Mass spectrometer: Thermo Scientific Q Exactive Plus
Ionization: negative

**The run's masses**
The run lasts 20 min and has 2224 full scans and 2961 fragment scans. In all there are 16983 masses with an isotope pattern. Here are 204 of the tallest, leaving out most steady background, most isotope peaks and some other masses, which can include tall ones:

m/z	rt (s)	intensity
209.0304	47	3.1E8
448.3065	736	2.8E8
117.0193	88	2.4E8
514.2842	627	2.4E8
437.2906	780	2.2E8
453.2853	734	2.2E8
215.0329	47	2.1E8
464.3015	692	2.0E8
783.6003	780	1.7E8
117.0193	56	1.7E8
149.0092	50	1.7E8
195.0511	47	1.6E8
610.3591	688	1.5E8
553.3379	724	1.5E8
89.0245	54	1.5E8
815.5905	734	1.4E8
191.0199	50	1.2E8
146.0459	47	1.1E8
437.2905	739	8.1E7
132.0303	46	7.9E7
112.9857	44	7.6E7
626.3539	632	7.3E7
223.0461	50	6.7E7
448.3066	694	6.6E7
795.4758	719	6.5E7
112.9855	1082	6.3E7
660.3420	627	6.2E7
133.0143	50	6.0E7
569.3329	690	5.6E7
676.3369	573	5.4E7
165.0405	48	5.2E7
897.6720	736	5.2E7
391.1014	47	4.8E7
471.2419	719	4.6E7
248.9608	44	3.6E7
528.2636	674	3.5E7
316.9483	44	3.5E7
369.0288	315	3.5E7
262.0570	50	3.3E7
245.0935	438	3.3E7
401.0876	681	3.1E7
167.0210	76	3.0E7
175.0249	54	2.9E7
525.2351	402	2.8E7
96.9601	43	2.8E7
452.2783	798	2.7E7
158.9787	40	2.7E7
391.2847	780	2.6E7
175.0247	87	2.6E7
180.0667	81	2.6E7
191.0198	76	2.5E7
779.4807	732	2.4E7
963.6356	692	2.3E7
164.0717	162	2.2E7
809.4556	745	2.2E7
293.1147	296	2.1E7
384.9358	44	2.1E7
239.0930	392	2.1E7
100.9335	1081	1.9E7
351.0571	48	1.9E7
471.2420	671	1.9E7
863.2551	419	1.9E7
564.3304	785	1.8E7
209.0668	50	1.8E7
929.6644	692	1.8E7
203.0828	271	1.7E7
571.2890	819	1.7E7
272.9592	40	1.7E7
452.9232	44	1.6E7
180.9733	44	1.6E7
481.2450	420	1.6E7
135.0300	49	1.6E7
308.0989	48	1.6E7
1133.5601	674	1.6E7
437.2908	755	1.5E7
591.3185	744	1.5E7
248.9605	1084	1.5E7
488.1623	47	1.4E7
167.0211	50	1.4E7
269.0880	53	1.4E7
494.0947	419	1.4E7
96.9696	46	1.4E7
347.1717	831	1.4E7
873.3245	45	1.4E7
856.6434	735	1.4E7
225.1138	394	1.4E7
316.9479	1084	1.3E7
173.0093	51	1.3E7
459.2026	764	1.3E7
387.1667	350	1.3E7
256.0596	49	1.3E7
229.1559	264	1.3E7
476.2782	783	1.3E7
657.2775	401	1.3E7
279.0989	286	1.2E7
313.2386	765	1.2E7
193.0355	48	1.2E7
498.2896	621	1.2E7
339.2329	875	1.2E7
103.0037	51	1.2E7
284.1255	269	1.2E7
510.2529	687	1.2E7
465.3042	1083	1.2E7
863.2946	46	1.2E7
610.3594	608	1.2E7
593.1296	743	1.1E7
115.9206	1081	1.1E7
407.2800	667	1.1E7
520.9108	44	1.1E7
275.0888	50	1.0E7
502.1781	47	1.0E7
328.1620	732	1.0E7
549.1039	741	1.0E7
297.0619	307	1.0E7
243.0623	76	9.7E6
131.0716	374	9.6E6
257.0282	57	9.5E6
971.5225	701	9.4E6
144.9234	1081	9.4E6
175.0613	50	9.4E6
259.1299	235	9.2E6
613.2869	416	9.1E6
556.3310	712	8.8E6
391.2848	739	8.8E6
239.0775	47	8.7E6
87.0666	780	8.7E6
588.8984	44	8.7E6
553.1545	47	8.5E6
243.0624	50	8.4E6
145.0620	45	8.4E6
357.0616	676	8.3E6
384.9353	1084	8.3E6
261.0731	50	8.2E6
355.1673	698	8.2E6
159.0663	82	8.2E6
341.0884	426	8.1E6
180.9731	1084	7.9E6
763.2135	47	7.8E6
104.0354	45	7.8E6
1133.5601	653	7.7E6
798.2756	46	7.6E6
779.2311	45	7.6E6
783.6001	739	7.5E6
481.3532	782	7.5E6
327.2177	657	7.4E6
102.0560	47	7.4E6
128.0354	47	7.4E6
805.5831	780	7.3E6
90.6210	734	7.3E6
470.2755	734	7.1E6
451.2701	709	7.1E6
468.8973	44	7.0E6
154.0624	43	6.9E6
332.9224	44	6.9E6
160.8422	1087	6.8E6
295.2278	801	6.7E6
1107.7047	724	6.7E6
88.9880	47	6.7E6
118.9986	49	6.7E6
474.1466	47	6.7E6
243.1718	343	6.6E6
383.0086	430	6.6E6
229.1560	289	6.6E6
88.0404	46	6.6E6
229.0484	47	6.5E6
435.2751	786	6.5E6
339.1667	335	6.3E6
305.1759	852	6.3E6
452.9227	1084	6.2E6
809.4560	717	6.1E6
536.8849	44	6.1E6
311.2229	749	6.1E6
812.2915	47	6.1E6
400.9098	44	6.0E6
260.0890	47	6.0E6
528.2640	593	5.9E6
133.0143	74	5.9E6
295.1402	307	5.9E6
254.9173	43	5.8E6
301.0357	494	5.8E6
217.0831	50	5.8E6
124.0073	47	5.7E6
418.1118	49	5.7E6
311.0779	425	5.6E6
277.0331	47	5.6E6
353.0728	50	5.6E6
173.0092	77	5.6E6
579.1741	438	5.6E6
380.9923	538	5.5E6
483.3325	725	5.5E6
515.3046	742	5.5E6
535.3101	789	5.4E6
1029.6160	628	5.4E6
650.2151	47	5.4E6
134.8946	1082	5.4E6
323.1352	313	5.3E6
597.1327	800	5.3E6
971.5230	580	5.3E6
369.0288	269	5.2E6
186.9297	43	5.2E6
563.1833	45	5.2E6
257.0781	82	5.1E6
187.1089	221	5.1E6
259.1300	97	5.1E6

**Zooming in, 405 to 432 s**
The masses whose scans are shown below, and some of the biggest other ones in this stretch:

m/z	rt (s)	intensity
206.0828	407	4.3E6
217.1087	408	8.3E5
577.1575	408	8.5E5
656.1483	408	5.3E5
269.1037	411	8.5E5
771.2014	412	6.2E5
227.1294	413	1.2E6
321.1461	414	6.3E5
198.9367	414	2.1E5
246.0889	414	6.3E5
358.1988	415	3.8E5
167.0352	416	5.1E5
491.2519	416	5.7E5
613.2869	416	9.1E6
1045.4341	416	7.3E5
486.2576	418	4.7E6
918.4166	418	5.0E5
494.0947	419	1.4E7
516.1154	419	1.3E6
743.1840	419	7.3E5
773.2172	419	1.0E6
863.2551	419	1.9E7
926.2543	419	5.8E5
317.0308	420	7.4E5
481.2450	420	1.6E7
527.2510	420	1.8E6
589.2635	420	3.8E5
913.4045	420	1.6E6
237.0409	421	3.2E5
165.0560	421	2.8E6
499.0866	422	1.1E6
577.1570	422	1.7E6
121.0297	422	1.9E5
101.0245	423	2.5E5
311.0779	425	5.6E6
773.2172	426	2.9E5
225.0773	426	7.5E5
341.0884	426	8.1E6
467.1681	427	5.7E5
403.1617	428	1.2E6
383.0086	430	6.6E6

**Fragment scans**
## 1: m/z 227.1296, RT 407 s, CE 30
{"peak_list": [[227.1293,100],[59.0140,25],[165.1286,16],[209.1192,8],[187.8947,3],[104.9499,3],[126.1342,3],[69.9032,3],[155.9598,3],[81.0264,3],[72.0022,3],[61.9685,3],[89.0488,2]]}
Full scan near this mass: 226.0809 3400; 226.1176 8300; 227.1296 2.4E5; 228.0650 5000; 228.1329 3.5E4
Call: Ion formula C12H19O4-; adduct and structure open.
Peaks:
59.0140 C2H3O2- loss of C10H16O2
165.1286 C11H17O- loss of CH2O3
209.1192 C12H17O3- loss of H2O
227.1293 C12H19O4- precursor
Candidates for C12H20O4 [M-H]-, with the chance of each:
Crocusatin H, CC1=C(C(O)CC(=O)O)C(C)(C)CC(O)C1: 0.13
other: 0.87

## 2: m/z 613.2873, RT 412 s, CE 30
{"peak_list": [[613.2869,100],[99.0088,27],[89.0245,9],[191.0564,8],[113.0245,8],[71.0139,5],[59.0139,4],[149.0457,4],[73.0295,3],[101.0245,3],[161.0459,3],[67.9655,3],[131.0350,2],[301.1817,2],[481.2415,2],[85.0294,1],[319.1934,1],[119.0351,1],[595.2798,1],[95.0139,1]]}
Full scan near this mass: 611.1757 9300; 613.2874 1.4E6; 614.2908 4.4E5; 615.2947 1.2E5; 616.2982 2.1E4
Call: Ion formula C30H45O13-; adduct and structure open. Likely class: Prenol lipids.
Peaks:
59.0139 C2H3O2-
71.0139 C3H3O2-
73.0295 C3H5O2-
85.0294 C4H5O2-
89.0245 C3H5O3-
99.0088 C4H3O3-
101.0245 C4H5O3-
113.0245 C5H5O3-
119.0351 C4H7O4-
131.0350 C5H7O4-
149.0457 C5H9O5-
161.0459 C6H9O5-
191.0564 C7H11O6-
301.1817 C19H25O3-
613.2869 C30H45O13- precursor

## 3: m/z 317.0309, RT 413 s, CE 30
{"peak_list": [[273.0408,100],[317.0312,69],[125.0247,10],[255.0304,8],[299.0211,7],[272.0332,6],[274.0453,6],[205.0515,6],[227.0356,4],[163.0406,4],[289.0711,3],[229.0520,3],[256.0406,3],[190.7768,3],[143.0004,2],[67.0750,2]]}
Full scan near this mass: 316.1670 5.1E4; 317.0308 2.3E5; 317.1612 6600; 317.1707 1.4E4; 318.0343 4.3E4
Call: Likely formula C15H10O8 ([M-H]-, ion C15H9O8-).
Peaks:
273.0408 C14H9O6- loss of CO2
317.0312 C15H9O8- precursor
Candidates for C15H10O8 [M-H]-, with the chance of each:
Norwedelic acid, O=C(O)c1c(-c2c(O)cc(O)cc2O)oc2cc(O)c(O)cc12: 0.10
other: 0.90

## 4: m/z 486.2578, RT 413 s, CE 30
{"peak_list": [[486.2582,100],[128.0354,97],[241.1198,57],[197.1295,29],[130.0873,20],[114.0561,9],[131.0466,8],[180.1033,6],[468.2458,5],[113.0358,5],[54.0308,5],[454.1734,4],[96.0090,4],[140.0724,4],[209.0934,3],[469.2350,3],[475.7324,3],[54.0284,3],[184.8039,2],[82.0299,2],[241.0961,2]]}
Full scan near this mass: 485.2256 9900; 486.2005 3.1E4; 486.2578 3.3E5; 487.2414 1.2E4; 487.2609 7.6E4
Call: Likely formula C21H37N5O8 ([M-H]-, ion C21H36N5O8-).
Peaks:
96.0090 C4H2NO2-
113.0358 C4H5N2O2-
114.0561 C5H8NO2-
128.0354 C5H6NO3-
130.0873 C6H12NO2-
131.0466 C4H7N2O3-
180.1033 C10H14NO2-
197.1295 C10H17N2O2-
241.1198 C11H17N2O4-
468.2458 C21H34N5O7- loss of H2O
486.2582 C21H36N5O8- precursor

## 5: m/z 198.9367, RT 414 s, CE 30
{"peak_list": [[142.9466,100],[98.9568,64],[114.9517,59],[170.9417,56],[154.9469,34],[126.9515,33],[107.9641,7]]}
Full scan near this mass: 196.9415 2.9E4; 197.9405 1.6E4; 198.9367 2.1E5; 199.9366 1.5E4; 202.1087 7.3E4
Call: Likely inorganic or metal-containing ion.

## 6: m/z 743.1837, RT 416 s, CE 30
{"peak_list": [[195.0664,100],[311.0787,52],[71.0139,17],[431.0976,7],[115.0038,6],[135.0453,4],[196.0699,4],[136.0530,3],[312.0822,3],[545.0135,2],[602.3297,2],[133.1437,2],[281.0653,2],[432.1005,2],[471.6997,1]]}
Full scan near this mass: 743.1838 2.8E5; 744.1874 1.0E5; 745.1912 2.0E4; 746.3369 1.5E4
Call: Ion formula probably C35H35O18-.
Peaks:
71.0139 C3H3O2-
115.0038 C4H3O4-
135.0453 C8H7O2-
195.0664 C10H11O4-
431.0976 C21H19O10-

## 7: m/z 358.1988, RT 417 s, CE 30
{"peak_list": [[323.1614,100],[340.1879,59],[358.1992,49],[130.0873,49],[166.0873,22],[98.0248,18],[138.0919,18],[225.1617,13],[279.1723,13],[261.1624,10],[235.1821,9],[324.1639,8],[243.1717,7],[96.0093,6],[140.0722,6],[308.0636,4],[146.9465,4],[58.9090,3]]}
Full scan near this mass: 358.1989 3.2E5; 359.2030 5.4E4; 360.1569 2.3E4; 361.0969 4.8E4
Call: [M-H]- of C16H29N3O6; a weak lead is Asp-Ile-Leu, CCC(C)C(NC(=O)C(N)CC(=O)O)C(=O)NC(CC(C)C)C(=O)O or something close to it. Likely class: Polypeptides.
Peaks:
96.0093 C4H2NO2-
98.0248 C4H4NO2-
130.0873 C6H12NO2-
138.0919 C8H12NO-
140.0722 C7H10NO2-
166.0873 C9H12NO2- loss of C7H16N2O4
225.1617 C12H21N2O2- loss of C4H7NO4
235.1821 C14H23N2O- loss of C2H5NO5
243.1717 C12H23N2O3- loss of C4H5NO3
279.1723 C15H23N2O3- loss of CH5NO3
323.1614 C16H23N2O5- loss of H2O + NH3
340.1879 C16H26N3O5- loss of H2O
358.1992 C16H28N3O6- precursor
Candidates for C16H29N3O6 [M-H]-, with the chance of each:
Asp-Ile-Leu, CCC(C)C(NC(=O)C(N)CC(=O)O)C(=O)NC(CC(C)C)C(=O)O: 0.09
Asp-Ile-Ile, CCC(C)C(NC(=O)C(NC(=O)C(N)CC(=O)O)C(C)CC)C(=O)O: 0.06
Asp-Leu-Ile, CCC(C)C(NC(=O)C(CC(C)C)NC(=O)C(N)CC(=O)O)C(=O)O: 0.06
other: 0.79

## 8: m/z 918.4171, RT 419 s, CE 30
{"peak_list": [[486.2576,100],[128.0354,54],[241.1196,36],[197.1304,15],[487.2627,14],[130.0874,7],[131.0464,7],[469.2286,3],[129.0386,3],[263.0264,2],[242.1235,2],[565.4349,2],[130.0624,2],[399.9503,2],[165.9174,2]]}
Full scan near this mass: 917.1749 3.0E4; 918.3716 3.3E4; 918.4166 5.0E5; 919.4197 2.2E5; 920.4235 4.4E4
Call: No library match. No confident formula. Small ions: 130.0874 C6H12NO2-, 128.0354 C5H6NO3-.

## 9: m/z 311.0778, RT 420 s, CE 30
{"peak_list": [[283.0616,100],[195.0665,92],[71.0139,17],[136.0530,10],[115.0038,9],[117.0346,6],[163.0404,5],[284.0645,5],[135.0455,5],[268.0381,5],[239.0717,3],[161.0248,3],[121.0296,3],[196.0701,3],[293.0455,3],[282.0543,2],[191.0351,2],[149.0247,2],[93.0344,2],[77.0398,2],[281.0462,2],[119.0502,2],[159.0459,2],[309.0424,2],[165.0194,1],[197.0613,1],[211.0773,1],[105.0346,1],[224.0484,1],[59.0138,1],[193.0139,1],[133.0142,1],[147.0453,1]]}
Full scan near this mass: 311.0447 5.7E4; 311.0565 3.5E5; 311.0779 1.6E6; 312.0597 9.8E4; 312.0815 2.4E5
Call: Likely formula C14H16O8 ([M-H]-, ion C14H15O8-).
Peaks:
71.0139 C3H3O2-
115.0038 C4H3O4- loss of C10H12O4
117.0346 C8H5O- loss of C6H10O7
135.0455 C8H7O2- loss of C6H8O6
163.0404 C9H7O3- loss of C5H8O5
195.0665 C10H11O4- loss of C4H4O4

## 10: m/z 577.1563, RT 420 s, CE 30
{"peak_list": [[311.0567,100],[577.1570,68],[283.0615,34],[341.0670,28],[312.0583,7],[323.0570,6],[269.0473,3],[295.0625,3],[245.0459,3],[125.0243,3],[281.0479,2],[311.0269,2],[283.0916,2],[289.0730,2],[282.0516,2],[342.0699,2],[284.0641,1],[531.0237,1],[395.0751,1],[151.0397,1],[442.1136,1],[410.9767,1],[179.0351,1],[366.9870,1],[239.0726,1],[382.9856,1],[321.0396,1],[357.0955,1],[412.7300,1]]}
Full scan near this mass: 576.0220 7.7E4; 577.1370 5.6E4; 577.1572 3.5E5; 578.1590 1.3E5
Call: Likely formula C27H30O14 ([M-H]-, ion C27H29O14-). Likely class: Flavonoids.
Peaks:
283.0615 C16H11O5-
311.0567 C17H11O6-
323.0570 C18H11O6-
341.0670 C18H13O7-
577.1570 C27H29O14- precursor

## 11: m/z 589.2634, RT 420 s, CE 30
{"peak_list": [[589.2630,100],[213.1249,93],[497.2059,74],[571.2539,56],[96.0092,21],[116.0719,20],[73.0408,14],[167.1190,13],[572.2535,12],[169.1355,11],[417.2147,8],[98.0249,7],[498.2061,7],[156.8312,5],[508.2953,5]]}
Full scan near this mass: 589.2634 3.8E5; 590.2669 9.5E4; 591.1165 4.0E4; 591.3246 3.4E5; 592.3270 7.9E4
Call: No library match. Ranked ion formulas (unconfirmed): C27H37N6O9- 0.57. The first would be C27H38N6O9 as [M-H]-. If C27H37N6O9-: assigned product ions: 571.2539 C27H35N6O8-, 497.2059 C25H29N4O7-, 417.2147 C21H29N4O5-, 213.1249 C10H17N2O3-, 169.1355 C9H17N2O-, 167.1190 C9H15N2O-, 116.0719 C5H10NO2-, 98.0249 C4H4NO2-, 96.0092 C4H2NO2-, 73.0408 C2H5N2O-.

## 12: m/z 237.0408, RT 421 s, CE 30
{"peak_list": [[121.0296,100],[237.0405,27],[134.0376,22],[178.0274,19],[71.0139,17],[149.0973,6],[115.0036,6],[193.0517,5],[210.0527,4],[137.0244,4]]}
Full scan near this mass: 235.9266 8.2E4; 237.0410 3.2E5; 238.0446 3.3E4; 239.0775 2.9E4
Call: [M-H]- of C11H10O6; a weak lead is 2-(benzoyloxy)butanedioic acid, O=C(O)CC(OC(=O)c1ccccc1)C(=O)O or something close to it.
Peaks:
71.0139 C3H3O2- loss of C8H6O4
115.0036 C4H3O4- loss of C7H6O2
121.0296 C7H5O2- loss of C4H4O4
134.0376 C8H6O2-•
178.0274 C9H6O4-•
237.0405 C11H9O6- precursor
Candidates for C11H10O6 [M-H]-, with the chance of each:
2-(benzoyloxy)butanedioic acid, O=C(O)CC(OC(=O)c1ccccc1)C(=O)O: 0.39
other: 0.61

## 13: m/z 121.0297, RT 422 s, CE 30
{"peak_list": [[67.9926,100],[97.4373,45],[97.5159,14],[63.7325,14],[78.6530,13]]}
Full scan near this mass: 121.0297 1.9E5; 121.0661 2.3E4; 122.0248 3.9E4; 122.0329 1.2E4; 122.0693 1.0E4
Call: Ion formula C7H5O2-; adduct and structure open. May be an in-source fragment. Some main peaks are unassigned, so the spectrum may be mixed.

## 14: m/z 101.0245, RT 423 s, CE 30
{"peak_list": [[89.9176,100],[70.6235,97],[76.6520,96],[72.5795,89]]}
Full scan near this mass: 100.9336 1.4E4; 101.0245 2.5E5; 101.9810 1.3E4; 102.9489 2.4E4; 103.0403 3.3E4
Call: Ion formula probably C4H5O3-. May be an in-source fragment. Some main peaks are unassigned, so the spectrum may be mixed.

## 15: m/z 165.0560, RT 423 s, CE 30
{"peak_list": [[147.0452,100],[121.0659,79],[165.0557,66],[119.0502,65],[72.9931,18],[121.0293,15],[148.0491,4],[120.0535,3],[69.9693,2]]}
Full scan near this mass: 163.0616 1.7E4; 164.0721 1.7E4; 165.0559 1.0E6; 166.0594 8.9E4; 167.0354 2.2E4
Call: Ion formula C9H9O3-; adduct and structure open.
Peaks:
72.9931 C2HO3- loss of C7H8
119.0502 C8H7O- loss of CH2O2
121.0293 C7H5O2- loss of C2H4O
121.0659 C8H9O- loss of CO2
147.0452 C9H7O2- loss of H2O
165.0557 C9H9O3- precursor

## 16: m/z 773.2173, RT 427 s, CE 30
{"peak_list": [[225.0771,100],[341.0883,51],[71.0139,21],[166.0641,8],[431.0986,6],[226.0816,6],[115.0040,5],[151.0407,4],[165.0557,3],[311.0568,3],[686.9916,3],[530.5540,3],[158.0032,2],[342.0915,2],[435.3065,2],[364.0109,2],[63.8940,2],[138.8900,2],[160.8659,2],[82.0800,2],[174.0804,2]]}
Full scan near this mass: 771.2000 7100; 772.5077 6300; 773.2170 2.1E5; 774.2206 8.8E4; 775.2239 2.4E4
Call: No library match. No confident formula. Small ions: 115.0040 C4H3O4-, 71.0139 C3H3O2-.

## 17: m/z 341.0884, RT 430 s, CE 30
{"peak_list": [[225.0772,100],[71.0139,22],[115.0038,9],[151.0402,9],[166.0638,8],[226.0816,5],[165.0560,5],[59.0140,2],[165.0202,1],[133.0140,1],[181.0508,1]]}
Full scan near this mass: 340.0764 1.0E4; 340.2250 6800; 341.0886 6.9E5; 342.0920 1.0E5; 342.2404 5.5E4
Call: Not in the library, but it fragments like Sinapoyl malate (COc1cc(C=CC(=O)OC(CC(=O)O)C(=O)O)cc(OC)c1O) offset by +2.0157 = +H2. Ion C15H17O9-, neutral C15H18O9. Most simply two more hydrogens (a reduced form), position undetermined. The link is tentative.
Peaks:
71.0139 C3H3O2-
115.0038 C4H3O4-
133.0140 C4H5O5-
151.0402 C8H7O3- loss of C7H10O6
165.0560 C9H9O3- loss of C6H8O6
225.0772 C11H13O5- loss of C4H4O4

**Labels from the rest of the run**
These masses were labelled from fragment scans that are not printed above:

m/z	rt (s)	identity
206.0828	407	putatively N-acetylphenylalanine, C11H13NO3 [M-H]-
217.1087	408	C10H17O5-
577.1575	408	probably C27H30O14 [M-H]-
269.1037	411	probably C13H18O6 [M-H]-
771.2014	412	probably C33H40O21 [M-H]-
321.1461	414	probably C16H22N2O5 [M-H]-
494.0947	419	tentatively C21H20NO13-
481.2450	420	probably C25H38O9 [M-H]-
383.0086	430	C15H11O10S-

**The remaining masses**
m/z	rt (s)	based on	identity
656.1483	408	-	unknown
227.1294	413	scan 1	C12H19O4-
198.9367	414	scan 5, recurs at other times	probably an inorganic or metal-containing ion (perhaps background, or a peak's tail)
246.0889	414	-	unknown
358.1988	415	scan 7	tentatively Asp-Ile-Leu or an isomer, C16H29N3O6 [M-H]-
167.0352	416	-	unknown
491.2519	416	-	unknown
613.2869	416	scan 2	C30H45O13-
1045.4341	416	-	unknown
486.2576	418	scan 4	probably C21H37N5O8 [M-H]-
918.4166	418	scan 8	unknown
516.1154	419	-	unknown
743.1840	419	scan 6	tentatively C35H35O18-
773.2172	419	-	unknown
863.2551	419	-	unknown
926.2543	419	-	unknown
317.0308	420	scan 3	probably C15H10O8 [M-H]-
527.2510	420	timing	probably [M+HCOO]- of the molecule that gives 481.2450 (C25H38O9)
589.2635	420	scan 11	unknown
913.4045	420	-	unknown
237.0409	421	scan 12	tentatively 2-(benzoyloxy)butanedioic acid or an isomer, C11H10O6 [M-H]-
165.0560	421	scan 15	C9H9O3-
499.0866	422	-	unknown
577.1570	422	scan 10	probably C27H30O14 [M-H]-
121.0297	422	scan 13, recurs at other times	probably C7H5O2- (the spectrum may be mixed) (perhaps background, or a peak's tail)
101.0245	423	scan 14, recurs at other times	tentatively C4H5O3- (the spectrum may be mixed) (perhaps background, or a peak's tail)
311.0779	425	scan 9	probably C14H16O8 [M-H]-
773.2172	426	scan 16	unknown
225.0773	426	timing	probably an in-source fragment of the molecule that gives 341.0884 (C15H17O9-)
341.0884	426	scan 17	C15H17O9-
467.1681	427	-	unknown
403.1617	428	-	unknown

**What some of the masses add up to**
- At 420 s, 2 masses probably come from one molecule, C25H38O9: 481.2450 [M-H]- and 527.2510 [M+HCOO]-.